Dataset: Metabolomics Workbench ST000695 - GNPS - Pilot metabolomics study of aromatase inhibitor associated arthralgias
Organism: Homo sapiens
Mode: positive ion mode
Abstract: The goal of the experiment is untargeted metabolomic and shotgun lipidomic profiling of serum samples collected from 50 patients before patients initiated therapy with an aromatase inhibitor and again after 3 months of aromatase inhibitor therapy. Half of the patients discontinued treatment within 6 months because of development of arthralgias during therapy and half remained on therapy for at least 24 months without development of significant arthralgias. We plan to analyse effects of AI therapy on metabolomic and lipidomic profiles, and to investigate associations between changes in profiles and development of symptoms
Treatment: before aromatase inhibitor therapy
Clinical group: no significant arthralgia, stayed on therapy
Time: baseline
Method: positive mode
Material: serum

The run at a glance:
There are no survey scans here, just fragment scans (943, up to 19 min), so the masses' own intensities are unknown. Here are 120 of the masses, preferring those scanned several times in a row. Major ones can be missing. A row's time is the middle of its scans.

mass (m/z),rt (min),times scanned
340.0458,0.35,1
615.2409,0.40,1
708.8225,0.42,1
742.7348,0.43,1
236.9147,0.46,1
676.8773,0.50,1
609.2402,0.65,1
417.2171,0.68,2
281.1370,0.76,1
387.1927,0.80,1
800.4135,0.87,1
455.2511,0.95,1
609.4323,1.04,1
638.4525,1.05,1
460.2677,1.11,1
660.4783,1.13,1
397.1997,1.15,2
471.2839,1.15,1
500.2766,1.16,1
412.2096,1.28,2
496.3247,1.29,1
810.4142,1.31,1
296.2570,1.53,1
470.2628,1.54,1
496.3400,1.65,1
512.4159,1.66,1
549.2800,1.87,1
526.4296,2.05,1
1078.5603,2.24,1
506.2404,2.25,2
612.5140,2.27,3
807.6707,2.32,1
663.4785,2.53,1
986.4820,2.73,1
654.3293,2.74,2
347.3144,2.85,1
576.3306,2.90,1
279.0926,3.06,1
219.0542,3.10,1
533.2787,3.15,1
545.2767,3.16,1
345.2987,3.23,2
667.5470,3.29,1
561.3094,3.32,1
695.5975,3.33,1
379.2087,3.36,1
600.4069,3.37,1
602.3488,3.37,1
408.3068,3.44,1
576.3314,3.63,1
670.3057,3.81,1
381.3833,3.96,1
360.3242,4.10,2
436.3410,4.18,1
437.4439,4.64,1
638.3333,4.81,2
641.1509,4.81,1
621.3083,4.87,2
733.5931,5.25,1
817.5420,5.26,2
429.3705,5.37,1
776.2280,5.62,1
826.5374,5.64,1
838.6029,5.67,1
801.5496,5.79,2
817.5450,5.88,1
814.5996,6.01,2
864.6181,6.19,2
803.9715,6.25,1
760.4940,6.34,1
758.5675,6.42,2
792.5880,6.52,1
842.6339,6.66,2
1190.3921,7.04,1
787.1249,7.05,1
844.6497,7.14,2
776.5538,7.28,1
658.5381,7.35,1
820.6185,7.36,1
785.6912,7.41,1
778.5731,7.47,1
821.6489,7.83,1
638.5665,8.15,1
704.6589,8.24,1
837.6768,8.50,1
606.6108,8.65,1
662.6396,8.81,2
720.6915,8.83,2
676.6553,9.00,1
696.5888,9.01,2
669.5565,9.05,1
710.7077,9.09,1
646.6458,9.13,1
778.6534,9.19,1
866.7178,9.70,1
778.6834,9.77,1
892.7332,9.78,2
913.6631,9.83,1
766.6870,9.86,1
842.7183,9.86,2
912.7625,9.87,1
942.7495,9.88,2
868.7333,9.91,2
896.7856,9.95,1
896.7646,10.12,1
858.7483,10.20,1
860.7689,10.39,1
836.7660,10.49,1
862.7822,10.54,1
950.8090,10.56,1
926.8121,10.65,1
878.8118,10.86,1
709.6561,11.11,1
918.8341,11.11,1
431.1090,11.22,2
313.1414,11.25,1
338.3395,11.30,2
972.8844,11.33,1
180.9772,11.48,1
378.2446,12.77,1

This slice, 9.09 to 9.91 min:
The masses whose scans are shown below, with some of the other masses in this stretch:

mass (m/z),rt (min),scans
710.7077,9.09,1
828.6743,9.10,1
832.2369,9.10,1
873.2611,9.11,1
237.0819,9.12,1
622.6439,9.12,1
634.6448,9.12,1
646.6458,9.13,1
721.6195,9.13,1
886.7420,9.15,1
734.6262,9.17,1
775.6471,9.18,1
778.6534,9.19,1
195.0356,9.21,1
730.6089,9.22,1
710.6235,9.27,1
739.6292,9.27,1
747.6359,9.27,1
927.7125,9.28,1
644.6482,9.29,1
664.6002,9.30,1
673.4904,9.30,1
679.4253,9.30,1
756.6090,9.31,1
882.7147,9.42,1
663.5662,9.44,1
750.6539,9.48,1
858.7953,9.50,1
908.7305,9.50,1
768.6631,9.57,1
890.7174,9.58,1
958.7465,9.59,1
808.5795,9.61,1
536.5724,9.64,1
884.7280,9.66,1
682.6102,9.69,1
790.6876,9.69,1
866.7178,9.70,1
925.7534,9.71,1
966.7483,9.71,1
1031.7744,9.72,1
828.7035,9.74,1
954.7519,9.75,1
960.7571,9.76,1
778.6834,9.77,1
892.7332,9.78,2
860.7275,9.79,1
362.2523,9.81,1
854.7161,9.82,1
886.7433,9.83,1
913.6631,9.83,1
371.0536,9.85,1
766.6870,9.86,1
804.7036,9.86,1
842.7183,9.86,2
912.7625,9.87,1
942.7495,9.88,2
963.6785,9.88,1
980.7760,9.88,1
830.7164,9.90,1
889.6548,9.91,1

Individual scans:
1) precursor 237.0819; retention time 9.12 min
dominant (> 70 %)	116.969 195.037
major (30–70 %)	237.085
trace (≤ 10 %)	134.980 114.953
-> Likely inorganic or metal-containing ion. (p = 0.93)

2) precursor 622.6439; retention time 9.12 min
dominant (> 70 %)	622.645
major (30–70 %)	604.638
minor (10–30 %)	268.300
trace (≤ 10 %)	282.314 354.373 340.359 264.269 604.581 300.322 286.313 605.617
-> Neutral losses: H2O to 604.638. Tentative formulas, best first: C41H84NO2+ 0.85. Under C41H84NO2+: assigned ions: 604.638 C41H82NO+, 354.373 C23H48NO+, 340.359 C22H46NO+, 286.313 C18H40NO+, 268.300 C18H38N+, 264.269 C18H34N+. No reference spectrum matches.

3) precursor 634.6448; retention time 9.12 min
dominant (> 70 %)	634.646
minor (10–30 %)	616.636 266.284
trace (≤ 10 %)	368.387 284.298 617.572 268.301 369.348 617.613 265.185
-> Ion formula C42H84NO2+; adduct and structure open. (p = 1.00).
Peak assignments:
  m/z 634.646 precursor
  m/z 616.636 C42H82NO+ loss of H2O
  m/z 368.387 C24H50NO+
  m/z 268.301 C18H38N+
  m/z 266.284 C18H36N+

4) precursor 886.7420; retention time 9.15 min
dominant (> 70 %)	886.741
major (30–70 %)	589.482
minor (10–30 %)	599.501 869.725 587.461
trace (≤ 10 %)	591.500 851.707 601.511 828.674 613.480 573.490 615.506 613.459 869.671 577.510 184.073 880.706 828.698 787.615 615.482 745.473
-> Neutral losses: NH3 to 869.725, H2O + NH3 to 851.707. No formula scored well. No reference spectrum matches.

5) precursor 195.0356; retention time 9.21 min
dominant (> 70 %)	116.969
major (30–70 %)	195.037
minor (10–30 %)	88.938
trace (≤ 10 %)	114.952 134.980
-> Likely inorganic or metal-containing ion. (p = 0.80)

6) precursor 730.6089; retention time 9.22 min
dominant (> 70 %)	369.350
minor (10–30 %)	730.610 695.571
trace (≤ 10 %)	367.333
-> Probably CE 22:6;O, C49H76O3, as [M+NH4]+. (p = 0.85).
Peak assignments:
  m/z 730.610 precursor
  m/z 369.350 C27H45+

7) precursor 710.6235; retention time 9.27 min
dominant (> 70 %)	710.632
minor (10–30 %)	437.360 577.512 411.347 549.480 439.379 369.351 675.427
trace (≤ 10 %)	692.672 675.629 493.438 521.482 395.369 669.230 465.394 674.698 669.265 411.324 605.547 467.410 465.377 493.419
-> Ion formula C43H84NO6+; adduct and structure open. (p = 1.00). Class: Glycerolipids.
Peak assignments:
  m/z 710.632 precursor
  m/z 605.547 C39H73O4+ loss of C4H11NO2
  m/z 577.512 C36H67NO4+•
  m/z 549.480 C34H63NO4+•
  m/z 467.410 C29H55O4+
  m/z 465.394 C29H53O4+
  m/z 439.379 C27H51O4+
  m/z 411.347 C25H47O4+
  m/z 369.351 C27H45+

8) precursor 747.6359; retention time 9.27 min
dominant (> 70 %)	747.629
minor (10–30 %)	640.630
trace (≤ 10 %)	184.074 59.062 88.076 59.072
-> Fragments are those of a sphingomyelin. Mass fits SM 37:0;O2, C42H87N2O6P, as [M+H]+.
Peak assignments:
  m/z 184.074 C5H15NO4P+
  m/z 88.076 C4H10NO+

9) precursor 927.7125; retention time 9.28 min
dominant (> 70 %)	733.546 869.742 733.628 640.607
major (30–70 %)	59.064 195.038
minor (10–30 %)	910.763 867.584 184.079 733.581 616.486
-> Probably PC 44:4;O, C52H96NO9P, as [M+NH4]+. (p = 0.81).
Peak assignments:
  m/z 733.581 C41H82O8P+ loss of C11H18N2O
  m/z 733.546 C39H78N2O8P+ loss of C13H22O
  m/z 640.607 C43H78NO2+

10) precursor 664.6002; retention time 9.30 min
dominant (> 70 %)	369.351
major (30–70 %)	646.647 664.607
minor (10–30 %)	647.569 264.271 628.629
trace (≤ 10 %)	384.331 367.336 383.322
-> Ion formula C45H78NO2+; adduct and structure open. (p = 0.99). Class: Steroids and steroid derivatives.
Peak assignments:
  m/z 664.607 precursor
  m/z 369.351 C27H45+
  m/z 367.336 C27H43+
  m/z 264.271 C18H34N+

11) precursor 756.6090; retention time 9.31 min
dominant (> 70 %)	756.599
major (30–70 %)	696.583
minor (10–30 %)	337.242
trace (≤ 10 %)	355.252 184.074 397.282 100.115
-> Tentative composition C45H83NNaO6+. This ion alone may not settle the call.

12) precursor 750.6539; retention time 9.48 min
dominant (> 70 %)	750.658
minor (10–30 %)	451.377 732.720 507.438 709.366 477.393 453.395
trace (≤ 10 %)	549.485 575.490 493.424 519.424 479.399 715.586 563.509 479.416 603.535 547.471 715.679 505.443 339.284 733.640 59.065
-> Tentative composition C46H88NO6+. (p = 0.76). Class: Glycerolipids.
Peak assignments:
  m/z 750.658 precursor
  m/z 733.640 C46H85O6+ loss of NH3
  m/z 603.535 C39H71O4+ loss of C7H17NO2
  m/z 575.490 C36H65NO4+•
  m/z 549.485 C35H65O4+
  m/z 547.471 C35H63O4+
  m/z 493.424 C31H57O4+
  m/z 479.399 C29H53NO4+•
  m/z 477.393 C30H53O4+
  m/z 453.395 C28H53O4+
  m/z 451.377 C28H51O4+

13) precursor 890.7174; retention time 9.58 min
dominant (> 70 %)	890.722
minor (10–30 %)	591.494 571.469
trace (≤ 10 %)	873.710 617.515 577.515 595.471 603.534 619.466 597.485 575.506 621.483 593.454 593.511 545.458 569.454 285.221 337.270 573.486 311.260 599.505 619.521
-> Level 3: TG 54:9 | C57H92O6 | [M+NH4]+. Only the total of carbons and double bonds is known.
Peak assignments:
  m/z 890.722 precursor
  m/z 617.515 C39H69O5+
  m/z 603.534 C39H71O4+
  m/z 599.505 C39H67O4+
  m/z 597.485 C39H65O4+
  m/z 595.471 C39H63O4+
  m/z 593.511 C37H69O5+
  m/z 593.454 C39H61O4+
  m/z 575.506 C37H67O4+
  m/z 573.486 C37H65O4+
  m/z 569.454 C37H61O4+
  m/z 545.458 C35H61O4+
  m/z 311.260 C19H35O3+
  m/z 285.221 C20H29O+

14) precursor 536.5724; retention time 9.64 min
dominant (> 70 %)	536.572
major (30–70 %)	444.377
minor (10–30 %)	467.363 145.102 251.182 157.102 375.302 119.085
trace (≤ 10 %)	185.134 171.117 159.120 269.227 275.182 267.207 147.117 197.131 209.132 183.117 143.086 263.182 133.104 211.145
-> Fragments with one fitting formula: 171.117 C13H15+, 157.102 C12H13+, 147.117 C11H15+, 145.102 C11H13+, 143.086 C11H11+, 119.085 C9H11+. No formula scored well. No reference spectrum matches.

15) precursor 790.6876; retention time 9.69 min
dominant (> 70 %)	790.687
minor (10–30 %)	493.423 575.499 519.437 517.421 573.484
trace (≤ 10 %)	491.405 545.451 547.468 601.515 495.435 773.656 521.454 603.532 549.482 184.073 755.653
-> Ion formula C49H92NO6+; adduct and structure open. This scan alone may not settle the call.

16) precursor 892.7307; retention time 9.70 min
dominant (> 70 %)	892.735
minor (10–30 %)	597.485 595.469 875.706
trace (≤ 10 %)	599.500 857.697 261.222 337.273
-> Ion formula C57H98NO6+; adduct and structure open. (p = 1.00). Class: Glycerolipids.
Peak assignments:
  m/z 892.735 precursor
  m/z 857.697 C57H93O5+ loss of H2O + NH3
  m/z 599.500 C39H67O4+
  m/z 597.485 C39H65O4+
  m/z 595.469 C39H63O4+
  m/z 337.273 C21H37O3+
  m/z 261.222 C18H29O+

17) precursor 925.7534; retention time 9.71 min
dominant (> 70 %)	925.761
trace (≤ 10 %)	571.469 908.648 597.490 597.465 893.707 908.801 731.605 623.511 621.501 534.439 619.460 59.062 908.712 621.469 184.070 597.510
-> Ion formula C57H101N2O7+; adduct and structure open. This ion alone may not settle the call. (p = 0.95).
Peak assignments:
  m/z 925.761 precursor
  m/z 893.707 C56H95NO7+•
  m/z 731.605 C45H81NO6+•
  m/z 623.511 C37H69NO6+•
  m/z 621.501 C40H65N2O3+
  m/z 619.460 C37H63O7+
  m/z 597.510 C36H69O6+
  m/z 597.490 C39H65O4+
  m/z 597.465 C37H61N2O4+
  m/z 534.439 C29H60NO7+

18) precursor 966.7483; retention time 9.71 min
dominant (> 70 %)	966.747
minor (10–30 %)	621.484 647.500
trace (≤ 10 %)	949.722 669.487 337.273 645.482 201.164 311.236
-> The ion is best explained as C63H100NO6+.
Peak assignments:
  m/z 966.747 precursor
  m/z 669.487 C45H65O4+
  m/z 647.500 C43H67O4+
  m/z 337.273 C21H37O3+
  m/z 311.236 C22H31O+
  m/z 201.164 C15H21+

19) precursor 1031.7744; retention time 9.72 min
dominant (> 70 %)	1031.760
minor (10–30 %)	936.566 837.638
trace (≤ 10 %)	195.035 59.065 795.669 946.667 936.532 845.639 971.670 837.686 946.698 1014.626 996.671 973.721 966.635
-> Ion formula C67H103N2O6+; adduct and structure open. This ion alone may not settle the call.

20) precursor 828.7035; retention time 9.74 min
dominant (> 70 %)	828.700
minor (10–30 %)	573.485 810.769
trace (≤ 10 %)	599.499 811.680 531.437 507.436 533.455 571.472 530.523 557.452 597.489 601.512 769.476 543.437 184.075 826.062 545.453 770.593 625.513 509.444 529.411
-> Level 3: TG 49:5 | C52H90O6 | [M+NH4]+. Sum composition; the individual chains are not resolved.
Peak assignments:
  m/z 828.700 precursor
  m/z 811.680 C52H91O6+ loss of NH3
  m/z 601.512 C38H67NO4+•
  m/z 597.489 C39H65O4+
  m/z 573.485 C37H65O4+
  m/z 571.472 C37H63O4+
  m/z 533.455 C34H61O4+

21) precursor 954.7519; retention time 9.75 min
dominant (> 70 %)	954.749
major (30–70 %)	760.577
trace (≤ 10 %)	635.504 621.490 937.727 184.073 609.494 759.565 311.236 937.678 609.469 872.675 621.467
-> Tentative composition C62H100NO6+.

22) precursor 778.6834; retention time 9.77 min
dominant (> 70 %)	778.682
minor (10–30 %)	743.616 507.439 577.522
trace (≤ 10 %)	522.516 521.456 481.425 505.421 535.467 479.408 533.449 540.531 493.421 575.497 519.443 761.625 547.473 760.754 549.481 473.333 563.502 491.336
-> Level 4: C48H92NO6+.
Peak assignments:
  m/z 577.522 C37H69O4+
  m/z 575.497 C36H65NO4+•
  m/z 563.502 C36H67O4+
  m/z 549.481 C34H63NO4+•
  m/z 547.473 C35H63O4+
  m/z 540.531 C38H68O+•
  m/z 533.449 C33H59NO4+•
  m/z 521.456 C33H61O4+
  m/z 519.443 C33H59O4+
  m/z 507.439 C32H59O4+
  m/z 481.425 C30H57O4+
  m/z 479.408 C30H55O4+

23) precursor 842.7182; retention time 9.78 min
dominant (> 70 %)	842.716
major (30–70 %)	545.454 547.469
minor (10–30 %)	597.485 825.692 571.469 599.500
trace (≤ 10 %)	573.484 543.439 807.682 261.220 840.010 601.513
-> The ion is best explained as C53H96NO6+.
Peak assignments:
  m/z 842.716 precursor
  m/z 597.485 C39H65O4+
  m/z 547.469 C35H63O4+
  m/z 545.454 C35H61O4+
  m/z 543.439 C35H59O4+

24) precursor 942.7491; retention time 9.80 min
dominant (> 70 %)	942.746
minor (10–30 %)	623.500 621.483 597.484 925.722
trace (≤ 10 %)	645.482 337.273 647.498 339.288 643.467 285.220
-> Level 4: C61H100NO6+.
Peak assignments:
  m/z 942.746 precursor
  m/z 339.288 C21H39O3+
  m/z 337.273 C21H37O3+
  m/z 285.220 C20H29O+

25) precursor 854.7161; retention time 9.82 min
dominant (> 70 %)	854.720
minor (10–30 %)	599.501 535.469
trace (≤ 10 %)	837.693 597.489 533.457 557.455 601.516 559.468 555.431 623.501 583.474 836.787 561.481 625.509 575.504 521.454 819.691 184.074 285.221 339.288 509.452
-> [M+NH4]+ of TG 51:6, C54H92O6 (rule-based lipid annotation).
Peak assignments:
  m/z 854.720 precursor
  m/z 837.693 C54H93O6+ loss of NH3
  m/z 819.691 C54H91O5+ loss of H2O + NH3
  m/z 623.501 C41H67O4+
  m/z 599.501 C39H67O4+
  m/z 597.489 C39H65O4+
  m/z 583.474 C38H63O4+
  m/z 575.504 C37H67O4+
  m/z 557.455 C36H61O4+
  m/z 533.457 C34H61O4+
  m/z 521.454 C33H61O4+
  m/z 339.288 C21H39O3+
  m/z 285.221 C20H29O+

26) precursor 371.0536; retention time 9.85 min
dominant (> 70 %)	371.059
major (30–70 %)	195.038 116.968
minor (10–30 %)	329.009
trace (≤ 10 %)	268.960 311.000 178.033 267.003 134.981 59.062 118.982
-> Likely metal adduct ion. (p = 0.78)

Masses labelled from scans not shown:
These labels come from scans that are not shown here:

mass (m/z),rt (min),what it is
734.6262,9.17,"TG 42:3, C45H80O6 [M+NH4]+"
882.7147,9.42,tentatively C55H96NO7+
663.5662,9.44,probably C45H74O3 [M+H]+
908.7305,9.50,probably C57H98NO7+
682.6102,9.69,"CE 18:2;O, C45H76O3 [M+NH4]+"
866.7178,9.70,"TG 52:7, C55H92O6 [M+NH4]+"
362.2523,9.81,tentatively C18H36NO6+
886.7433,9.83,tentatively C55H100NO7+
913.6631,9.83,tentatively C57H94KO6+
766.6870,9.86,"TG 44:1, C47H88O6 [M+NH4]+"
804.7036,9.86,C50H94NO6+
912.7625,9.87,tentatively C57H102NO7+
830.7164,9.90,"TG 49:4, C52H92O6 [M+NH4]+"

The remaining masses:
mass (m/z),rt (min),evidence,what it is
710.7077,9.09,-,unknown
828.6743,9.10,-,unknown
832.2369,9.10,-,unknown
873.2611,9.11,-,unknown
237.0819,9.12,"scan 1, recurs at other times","probably an inorganic or metal-containing ion (perhaps background, or a peak's tail)"
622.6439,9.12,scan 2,unknown
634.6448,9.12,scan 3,C42H84NO2+
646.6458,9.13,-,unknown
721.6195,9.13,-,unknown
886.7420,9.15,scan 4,unknown
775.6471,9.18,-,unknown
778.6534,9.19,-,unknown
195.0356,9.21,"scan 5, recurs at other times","probably an inorganic or metal-containing ion (perhaps background, or a peak's tail)"
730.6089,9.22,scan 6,"likely CE 22:6;O, C49H76O3 [M+NH4]+"
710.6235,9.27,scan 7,C43H84NO6+
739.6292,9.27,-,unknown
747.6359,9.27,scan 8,"SM 37:0;O2, C42H87N2O6P [M+H]+"
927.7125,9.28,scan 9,"likely PC 44:4;O, C52H96NO9P [M+NH4]+"
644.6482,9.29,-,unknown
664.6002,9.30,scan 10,C45H78NO2+
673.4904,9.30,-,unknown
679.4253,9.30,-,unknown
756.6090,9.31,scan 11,tentatively C45H83NNaO6+
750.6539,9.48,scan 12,tentatively C46H88NO6+
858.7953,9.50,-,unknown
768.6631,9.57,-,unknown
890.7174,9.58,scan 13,"TG 54:9, C57H92O6 [M+NH4]+"
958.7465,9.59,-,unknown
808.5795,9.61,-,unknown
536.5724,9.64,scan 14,unknown
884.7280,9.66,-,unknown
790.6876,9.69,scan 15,probably C49H92NO6+
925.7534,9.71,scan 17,probably C57H101N2O7+
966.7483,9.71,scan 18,C63H100NO6+
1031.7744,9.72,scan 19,probably C67H103N2O6+
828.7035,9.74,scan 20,"TG 49:5, C52H90O6 [M+NH4]+"
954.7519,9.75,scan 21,tentatively C62H100NO6+
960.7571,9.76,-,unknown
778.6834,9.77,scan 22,C48H92NO6+
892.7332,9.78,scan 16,C57H98NO6+
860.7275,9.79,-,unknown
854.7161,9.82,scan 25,"TG 51:6, C54H92O6 [M+NH4]+"
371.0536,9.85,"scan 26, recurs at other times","probably a metal adduct ion (perhaps background, or a peak's tail)"
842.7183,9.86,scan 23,C53H96NO6+
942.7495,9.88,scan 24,C61H100NO6+
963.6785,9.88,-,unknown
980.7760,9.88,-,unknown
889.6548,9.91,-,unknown